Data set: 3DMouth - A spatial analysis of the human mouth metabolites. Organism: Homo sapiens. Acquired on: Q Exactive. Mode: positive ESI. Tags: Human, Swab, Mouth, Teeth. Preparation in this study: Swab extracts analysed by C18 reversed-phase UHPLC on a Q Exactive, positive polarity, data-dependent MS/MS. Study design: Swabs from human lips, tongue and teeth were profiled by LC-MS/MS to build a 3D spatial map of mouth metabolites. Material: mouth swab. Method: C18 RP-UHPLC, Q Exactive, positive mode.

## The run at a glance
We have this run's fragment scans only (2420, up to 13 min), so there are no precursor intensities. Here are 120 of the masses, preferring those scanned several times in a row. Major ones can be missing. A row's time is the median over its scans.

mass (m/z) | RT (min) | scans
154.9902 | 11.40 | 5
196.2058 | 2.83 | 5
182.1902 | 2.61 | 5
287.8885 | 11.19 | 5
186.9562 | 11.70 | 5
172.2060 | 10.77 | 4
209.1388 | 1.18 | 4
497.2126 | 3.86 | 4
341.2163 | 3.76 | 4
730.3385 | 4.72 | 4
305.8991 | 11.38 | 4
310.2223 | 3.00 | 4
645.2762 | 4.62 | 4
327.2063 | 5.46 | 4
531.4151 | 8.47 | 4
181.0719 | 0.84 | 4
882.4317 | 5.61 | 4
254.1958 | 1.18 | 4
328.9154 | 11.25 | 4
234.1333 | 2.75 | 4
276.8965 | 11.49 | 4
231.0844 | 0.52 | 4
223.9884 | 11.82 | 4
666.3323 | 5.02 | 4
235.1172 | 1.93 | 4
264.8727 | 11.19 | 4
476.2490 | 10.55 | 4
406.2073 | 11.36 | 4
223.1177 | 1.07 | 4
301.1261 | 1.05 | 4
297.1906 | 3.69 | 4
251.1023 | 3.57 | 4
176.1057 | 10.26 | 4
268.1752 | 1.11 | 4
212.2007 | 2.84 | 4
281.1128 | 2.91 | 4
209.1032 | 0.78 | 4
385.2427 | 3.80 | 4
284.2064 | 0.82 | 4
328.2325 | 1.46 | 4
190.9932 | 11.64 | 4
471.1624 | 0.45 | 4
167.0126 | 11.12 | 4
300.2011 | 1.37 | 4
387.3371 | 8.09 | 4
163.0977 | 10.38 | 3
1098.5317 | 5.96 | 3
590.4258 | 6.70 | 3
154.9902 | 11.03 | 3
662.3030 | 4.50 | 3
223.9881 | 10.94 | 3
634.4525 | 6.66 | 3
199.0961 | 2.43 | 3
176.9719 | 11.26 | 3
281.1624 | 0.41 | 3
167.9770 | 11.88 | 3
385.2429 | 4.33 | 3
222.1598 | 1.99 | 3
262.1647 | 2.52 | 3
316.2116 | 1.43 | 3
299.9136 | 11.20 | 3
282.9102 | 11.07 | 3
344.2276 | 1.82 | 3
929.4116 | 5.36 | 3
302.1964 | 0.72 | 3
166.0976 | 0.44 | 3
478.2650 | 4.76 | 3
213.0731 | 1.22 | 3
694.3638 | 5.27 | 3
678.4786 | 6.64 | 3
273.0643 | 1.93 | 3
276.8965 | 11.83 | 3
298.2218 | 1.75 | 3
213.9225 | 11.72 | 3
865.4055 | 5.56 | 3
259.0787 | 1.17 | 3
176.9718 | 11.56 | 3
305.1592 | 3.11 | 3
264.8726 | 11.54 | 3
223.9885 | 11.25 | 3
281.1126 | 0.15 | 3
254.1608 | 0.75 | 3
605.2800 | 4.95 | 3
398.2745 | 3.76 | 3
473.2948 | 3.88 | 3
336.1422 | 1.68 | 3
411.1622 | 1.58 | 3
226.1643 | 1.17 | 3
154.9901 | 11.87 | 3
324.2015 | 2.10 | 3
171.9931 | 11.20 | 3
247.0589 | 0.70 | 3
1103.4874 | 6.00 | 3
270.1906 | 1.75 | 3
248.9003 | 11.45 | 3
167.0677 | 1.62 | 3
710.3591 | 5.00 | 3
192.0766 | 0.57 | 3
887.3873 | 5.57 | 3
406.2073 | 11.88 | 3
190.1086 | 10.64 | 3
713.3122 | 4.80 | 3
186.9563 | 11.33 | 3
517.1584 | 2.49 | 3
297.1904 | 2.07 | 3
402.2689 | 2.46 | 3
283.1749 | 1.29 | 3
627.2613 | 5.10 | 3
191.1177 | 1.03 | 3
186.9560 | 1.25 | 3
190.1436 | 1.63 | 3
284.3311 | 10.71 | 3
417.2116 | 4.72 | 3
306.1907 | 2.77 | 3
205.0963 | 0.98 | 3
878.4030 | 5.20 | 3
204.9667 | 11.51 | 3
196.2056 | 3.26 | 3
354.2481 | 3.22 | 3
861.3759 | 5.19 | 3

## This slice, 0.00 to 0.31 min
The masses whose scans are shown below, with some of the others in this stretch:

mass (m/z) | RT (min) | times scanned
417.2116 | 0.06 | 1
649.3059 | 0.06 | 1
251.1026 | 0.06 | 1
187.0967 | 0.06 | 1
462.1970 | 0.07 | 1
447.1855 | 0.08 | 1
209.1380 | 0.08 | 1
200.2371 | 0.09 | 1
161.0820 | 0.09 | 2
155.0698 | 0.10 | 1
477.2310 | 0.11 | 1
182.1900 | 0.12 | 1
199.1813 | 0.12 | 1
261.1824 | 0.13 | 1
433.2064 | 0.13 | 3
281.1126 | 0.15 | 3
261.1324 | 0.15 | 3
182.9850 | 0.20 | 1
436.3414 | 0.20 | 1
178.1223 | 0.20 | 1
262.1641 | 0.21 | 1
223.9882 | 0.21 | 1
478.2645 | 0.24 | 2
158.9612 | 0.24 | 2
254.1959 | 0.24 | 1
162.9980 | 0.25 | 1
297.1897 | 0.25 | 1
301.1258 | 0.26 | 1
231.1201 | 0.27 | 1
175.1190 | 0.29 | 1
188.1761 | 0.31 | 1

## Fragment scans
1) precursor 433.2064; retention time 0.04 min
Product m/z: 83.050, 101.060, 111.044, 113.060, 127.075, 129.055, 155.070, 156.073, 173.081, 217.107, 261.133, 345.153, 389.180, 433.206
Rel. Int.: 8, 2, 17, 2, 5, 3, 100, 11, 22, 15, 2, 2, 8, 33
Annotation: [M+H]+ of C20H32O10; best candidate, uncertain: 1,4,7,14,17,20-hexaoxacyclohexacosane-8,13,21,26-tetrone, O=C1CCCCC(=O)OCCOCCOC(=O)CCCCC(=O)OCCOCCO1. Confidence 0.67. Likely class: Carboxylic acids and derivatives.
Peak assignments: 433.206 = C20H33O10+ (precursor); 389.180 = C18H29O9+; 217.107 = C10H17O5+; 127.075 = C7H11O2+; 111.044 = C6H7O2+; 83.050 = C5H7O+
Possible structures for C20H32O10 [M+H]+ (probability): 1,4,7,14,17,20-hexaoxacyclohexacosane-8,13,21,26-tetrone, O=C1CCCCC(=O)OCCOCCOC(=O)CCCCC(=O)OCCOCCO1 67%; not listed 33%

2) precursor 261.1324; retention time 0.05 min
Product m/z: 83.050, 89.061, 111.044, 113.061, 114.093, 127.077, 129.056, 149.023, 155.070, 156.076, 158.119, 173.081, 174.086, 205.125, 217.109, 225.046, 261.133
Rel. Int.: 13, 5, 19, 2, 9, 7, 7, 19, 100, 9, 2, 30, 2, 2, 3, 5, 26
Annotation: Probably not a sample metabolite as such: magnesium adduct ion, MgC12H19N3O2+. Confidence 0.65.

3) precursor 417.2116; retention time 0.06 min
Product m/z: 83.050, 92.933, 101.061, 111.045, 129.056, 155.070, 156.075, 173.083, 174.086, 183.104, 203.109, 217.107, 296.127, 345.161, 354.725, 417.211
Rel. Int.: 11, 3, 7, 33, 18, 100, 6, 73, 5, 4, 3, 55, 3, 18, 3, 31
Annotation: Likely formula C20H32O9 ([M+H]+, ion C20H33O9+). Confidence 0.72.
Peak assignments: 417.211 = C20H33O9+ (precursor); 217.107 = C10H17O5+; 129.056 = C6H9O3+; 111.045 = C6H7O2+; 101.061 = C5H9O2+; 83.050 = C5H7O+
Possible structures for C20H32O9 [M+H]+ (probability): O=C1CCCCC(=O)OCCOCCOC(=O)CCCCC(=O)OCCCCO1 (in silico) 12%; CC1CCOC(=O)CCCCC(=O)OCCOCCOC(=O)CCCCC(=O)O1 (in silico) 3%; not listed 85%

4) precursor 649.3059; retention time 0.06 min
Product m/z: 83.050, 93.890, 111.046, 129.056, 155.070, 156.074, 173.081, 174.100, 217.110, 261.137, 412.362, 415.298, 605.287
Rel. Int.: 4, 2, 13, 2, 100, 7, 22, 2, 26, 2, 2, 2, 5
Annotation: Tentative composition C30H49O15+. Confidence 0.66.
Peak assignments: 605.287 = C28H45O14+; 111.046 = C6H7O2+
Possible structures for C30H48O15 [M+H]+ (probability): O=C1CCCCC(=O)OCCOCCOC(=O)CCCCC(=O)OCCOCCOC(=O)CCCCC(=O)OCCOCCO1 (in silico) 22%; not listed 78%

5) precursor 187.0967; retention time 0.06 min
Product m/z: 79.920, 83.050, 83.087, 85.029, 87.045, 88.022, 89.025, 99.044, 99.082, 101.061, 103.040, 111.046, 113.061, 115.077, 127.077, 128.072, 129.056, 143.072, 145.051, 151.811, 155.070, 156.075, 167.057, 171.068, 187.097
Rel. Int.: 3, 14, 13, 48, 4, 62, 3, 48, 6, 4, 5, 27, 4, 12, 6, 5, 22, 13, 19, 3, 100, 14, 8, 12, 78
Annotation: Likely formula C9H14O4 ([M+H]+, ion C9H15O4+). Confidence 0.72.
Peak assignments: 187.097 = C9H15O4+ (precursor); 145.051 = C6H9O4+; 143.072 = C7H11O3+; 129.056 = C6H9O3+; 127.077 = C7H11O2+; 115.077 = C6H11O2+; 111.046 = C6H7O2+; 103.040 = C4H7O3+; 99.082 = C6H11O+; 99.044 = C5H7O2+; 87.045 = C4H7O2+; 85.029 = C4H5O2+; 83.087 = C6H11+; 83.050 = C5H7O+
Possible structures for C9H14O4 [M+H]+ (probability): 4-(1-methoxyethoxy)-2,5-dimethylfuran-3-one, COC(C)OC1=C(C)OC(C)C1=O 16%; not listed 84%

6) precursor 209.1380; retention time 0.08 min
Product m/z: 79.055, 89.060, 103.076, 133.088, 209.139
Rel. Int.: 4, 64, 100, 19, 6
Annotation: [M+H]+ of C9H20O5, probably COCCOCCOCCOCCO. Confidence 0.71.
Peak assignments: 209.139 = C9H21O5+ (precursor); 103.076 = C5H11O2+; 89.060 = C4H9O2+
Possible structures for C9H20O5 [M+H]+ (probability): COCCOCCOCCOCCO 71%; not listed 29%

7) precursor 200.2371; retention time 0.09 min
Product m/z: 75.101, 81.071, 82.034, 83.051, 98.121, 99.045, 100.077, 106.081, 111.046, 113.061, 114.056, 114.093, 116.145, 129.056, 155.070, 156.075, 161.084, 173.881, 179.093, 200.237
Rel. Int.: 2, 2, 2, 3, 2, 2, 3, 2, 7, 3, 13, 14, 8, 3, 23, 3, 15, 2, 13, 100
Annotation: Tentative composition C13H30N+. A better scan would help confirm this.

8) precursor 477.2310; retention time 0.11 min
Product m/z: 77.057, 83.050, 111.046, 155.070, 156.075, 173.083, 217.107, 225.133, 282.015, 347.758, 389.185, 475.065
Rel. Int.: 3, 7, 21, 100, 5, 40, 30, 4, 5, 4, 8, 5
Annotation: Likely formula C22H36O11 ([M+H]+, ion C22H37O11+). Confidence 0.76.
Peak assignments: 389.185 = C18H29O9+; 225.133 = C9H21O6+; 217.107 = C10H17O5+; 111.046 = C6H7O2+; 83.050 = C5H7O+
Possible structures for C22H36O11 [M+H]+ (probability): O=C1CCCCC(=O)OCCOCCOC(=O)CCCCC(=O)OCCOCCOCCO1 (in silico) 20%; not listed 80%

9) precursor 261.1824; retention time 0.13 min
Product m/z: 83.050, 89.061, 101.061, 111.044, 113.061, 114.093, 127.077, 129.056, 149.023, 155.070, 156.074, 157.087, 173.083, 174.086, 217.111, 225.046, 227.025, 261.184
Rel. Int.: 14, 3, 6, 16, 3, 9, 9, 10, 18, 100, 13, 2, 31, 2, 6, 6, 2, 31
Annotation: Tentative composition C12H25N2O4+. A better scan would help confirm this. Much of the strong signal is not assigned to this ion.

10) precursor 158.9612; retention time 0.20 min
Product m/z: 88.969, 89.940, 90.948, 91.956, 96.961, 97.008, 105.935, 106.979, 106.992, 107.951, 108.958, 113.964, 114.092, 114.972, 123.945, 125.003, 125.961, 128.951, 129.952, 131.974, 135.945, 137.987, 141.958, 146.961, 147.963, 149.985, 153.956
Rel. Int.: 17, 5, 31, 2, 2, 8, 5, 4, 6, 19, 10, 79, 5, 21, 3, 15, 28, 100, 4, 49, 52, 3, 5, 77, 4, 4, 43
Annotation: Reads as inorganic or metal-containing ion. Confidence 0.80.

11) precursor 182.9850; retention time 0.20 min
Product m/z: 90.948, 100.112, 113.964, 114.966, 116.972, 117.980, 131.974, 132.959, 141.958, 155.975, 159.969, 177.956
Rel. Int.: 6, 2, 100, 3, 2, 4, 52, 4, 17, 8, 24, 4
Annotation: Reads as inorganic or metal-containing ion. Confidence 0.80.

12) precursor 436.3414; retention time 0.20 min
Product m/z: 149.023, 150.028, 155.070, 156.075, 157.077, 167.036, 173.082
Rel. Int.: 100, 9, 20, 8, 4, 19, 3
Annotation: Tentative composition C26H46NO4+. A better scan would help confirm this. Confidence 0.70.
Peak assignments: 167.036 = C8H7O4+; 149.023 = C8H5O3+

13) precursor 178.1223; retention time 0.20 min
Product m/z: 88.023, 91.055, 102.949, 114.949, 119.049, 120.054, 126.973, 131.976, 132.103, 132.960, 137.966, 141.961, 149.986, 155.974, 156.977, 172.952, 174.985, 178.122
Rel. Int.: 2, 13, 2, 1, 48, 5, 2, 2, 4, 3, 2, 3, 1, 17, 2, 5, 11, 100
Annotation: Tentative composition C11H16NO+. Confidence 0.87.
Peak assignments: 178.122 = C11H16NO+ (precursor); 119.049 = C8H7O+; 91.055 = C7H7+

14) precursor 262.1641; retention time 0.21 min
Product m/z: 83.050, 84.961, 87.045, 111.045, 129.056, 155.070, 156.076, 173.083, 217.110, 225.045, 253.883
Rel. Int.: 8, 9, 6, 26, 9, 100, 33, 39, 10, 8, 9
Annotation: Tentative composition C12H24NO5+. A better scan would help confirm this. Much of the strong signal is not assigned to this ion.

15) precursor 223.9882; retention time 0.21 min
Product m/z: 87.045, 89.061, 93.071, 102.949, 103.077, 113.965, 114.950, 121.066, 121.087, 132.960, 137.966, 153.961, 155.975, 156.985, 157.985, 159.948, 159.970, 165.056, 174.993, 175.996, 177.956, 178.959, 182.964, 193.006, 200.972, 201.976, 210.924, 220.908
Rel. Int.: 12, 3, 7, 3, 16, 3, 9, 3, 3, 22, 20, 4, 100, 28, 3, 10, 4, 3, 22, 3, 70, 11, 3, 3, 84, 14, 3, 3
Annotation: Reads as inorganic or metal-containing ion. Confidence 0.80.

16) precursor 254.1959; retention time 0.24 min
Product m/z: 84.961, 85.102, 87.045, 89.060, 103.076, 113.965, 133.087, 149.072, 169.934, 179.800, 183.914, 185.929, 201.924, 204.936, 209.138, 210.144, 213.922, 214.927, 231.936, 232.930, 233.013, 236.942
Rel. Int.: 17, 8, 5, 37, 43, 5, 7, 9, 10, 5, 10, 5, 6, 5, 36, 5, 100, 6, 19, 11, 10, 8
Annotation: Tentative composition C11H28NO5+. Much of the strong signal is not assigned to this ion.

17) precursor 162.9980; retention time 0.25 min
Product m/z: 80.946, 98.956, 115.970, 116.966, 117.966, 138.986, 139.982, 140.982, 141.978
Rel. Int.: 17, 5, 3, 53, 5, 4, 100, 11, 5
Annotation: Reads as inorganic or metal-containing ion. Confidence 0.80.

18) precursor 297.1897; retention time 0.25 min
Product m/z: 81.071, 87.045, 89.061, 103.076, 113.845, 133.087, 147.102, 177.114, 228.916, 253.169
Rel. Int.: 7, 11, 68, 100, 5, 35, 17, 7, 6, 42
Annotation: Tentative composition C13H29O7+. A better scan would help confirm this. Confidence 0.61.
Peak assignments: 177.114 = C8H17O4+; 147.102 = C7H15O3+; 103.076 = C5H11O2+; 89.061 = C4H9O2+; 87.045 = C4H7O2+; 81.071 = C6H9+
Possible structures for C13H28O7 [M+H]+ (probability): hexaethylene glycol monomethyl ether, COCCOCCOCCOCCOCCOCCO 25%; not listed 75%

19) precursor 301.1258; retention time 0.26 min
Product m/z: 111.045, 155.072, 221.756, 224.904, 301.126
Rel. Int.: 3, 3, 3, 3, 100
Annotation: Tentative composition C12H22NaO7+. A better scan would help confirm this.

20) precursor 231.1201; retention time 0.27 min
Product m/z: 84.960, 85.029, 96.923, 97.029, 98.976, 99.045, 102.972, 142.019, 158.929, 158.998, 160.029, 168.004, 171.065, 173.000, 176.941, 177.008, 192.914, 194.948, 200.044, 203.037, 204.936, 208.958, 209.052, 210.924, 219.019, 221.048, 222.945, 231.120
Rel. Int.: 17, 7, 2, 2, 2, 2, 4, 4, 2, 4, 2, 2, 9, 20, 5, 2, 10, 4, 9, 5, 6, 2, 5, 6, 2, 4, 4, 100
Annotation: Tentative composition C9H20NaO5+. A better scan would help confirm this.

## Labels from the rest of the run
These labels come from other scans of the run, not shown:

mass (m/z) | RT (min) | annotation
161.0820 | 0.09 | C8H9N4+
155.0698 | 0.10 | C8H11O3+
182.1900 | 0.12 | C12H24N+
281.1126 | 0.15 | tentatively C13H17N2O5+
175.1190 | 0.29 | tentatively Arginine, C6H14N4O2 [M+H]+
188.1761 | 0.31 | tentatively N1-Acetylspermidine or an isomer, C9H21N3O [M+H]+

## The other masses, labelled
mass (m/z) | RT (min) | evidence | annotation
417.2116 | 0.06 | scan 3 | probably C20H32O9 [M+H]+
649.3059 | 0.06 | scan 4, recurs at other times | tentatively C30H49O15+ (perhaps background, or a peak's tail)
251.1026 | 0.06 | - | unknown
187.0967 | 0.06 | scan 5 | probably C9H14O4 [M+H]+
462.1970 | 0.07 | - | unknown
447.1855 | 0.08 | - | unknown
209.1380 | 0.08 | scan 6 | likely COCCOCCOCCOCCO, C9H20O5 [M+H]+, usually a lab contaminant
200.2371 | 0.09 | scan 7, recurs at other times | tentatively C13H30N+ (perhaps background, or a peak's tail)
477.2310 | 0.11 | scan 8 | probably C22H36O11 [M+H]+
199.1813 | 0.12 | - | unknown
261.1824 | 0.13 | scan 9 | tentatively C12H25N2O4+ (the spectrum may be mixed)
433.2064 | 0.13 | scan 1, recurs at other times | tentatively 1,4,7,14,17,20-hexaoxacyclohexacosane-8,13,21,26-tetrone, C20H32O10 [M+H]+, usually a lab contaminant (perhaps background, or a peak's tail)
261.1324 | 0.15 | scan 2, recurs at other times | probably a magnesium adduct ion (perhaps background, or a peak's tail)
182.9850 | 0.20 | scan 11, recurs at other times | probably an inorganic or metal-containing ion (perhaps background, or a peak's tail)
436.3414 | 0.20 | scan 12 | tentatively C26H46NO4+
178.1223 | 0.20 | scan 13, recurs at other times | tentatively C11H16NO+ (perhaps background, or a peak's tail)
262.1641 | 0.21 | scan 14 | tentatively C12H24NO5+ (the spectrum may be mixed)
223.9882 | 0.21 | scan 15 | probably an inorganic or metal-containing ion
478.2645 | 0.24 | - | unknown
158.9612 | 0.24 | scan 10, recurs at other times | probably an inorganic or metal-containing ion (perhaps background, or a peak's tail)
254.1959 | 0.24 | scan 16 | tentatively C11H28NO5+ (the spectrum may be mixed)
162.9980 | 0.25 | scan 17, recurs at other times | probably an inorganic or metal-containing ion (perhaps background, or a peak's tail)
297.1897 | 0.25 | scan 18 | tentatively C13H29O7+
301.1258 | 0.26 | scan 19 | tentatively C12H22NaO7+
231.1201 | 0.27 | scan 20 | tentatively C9H20NaO5+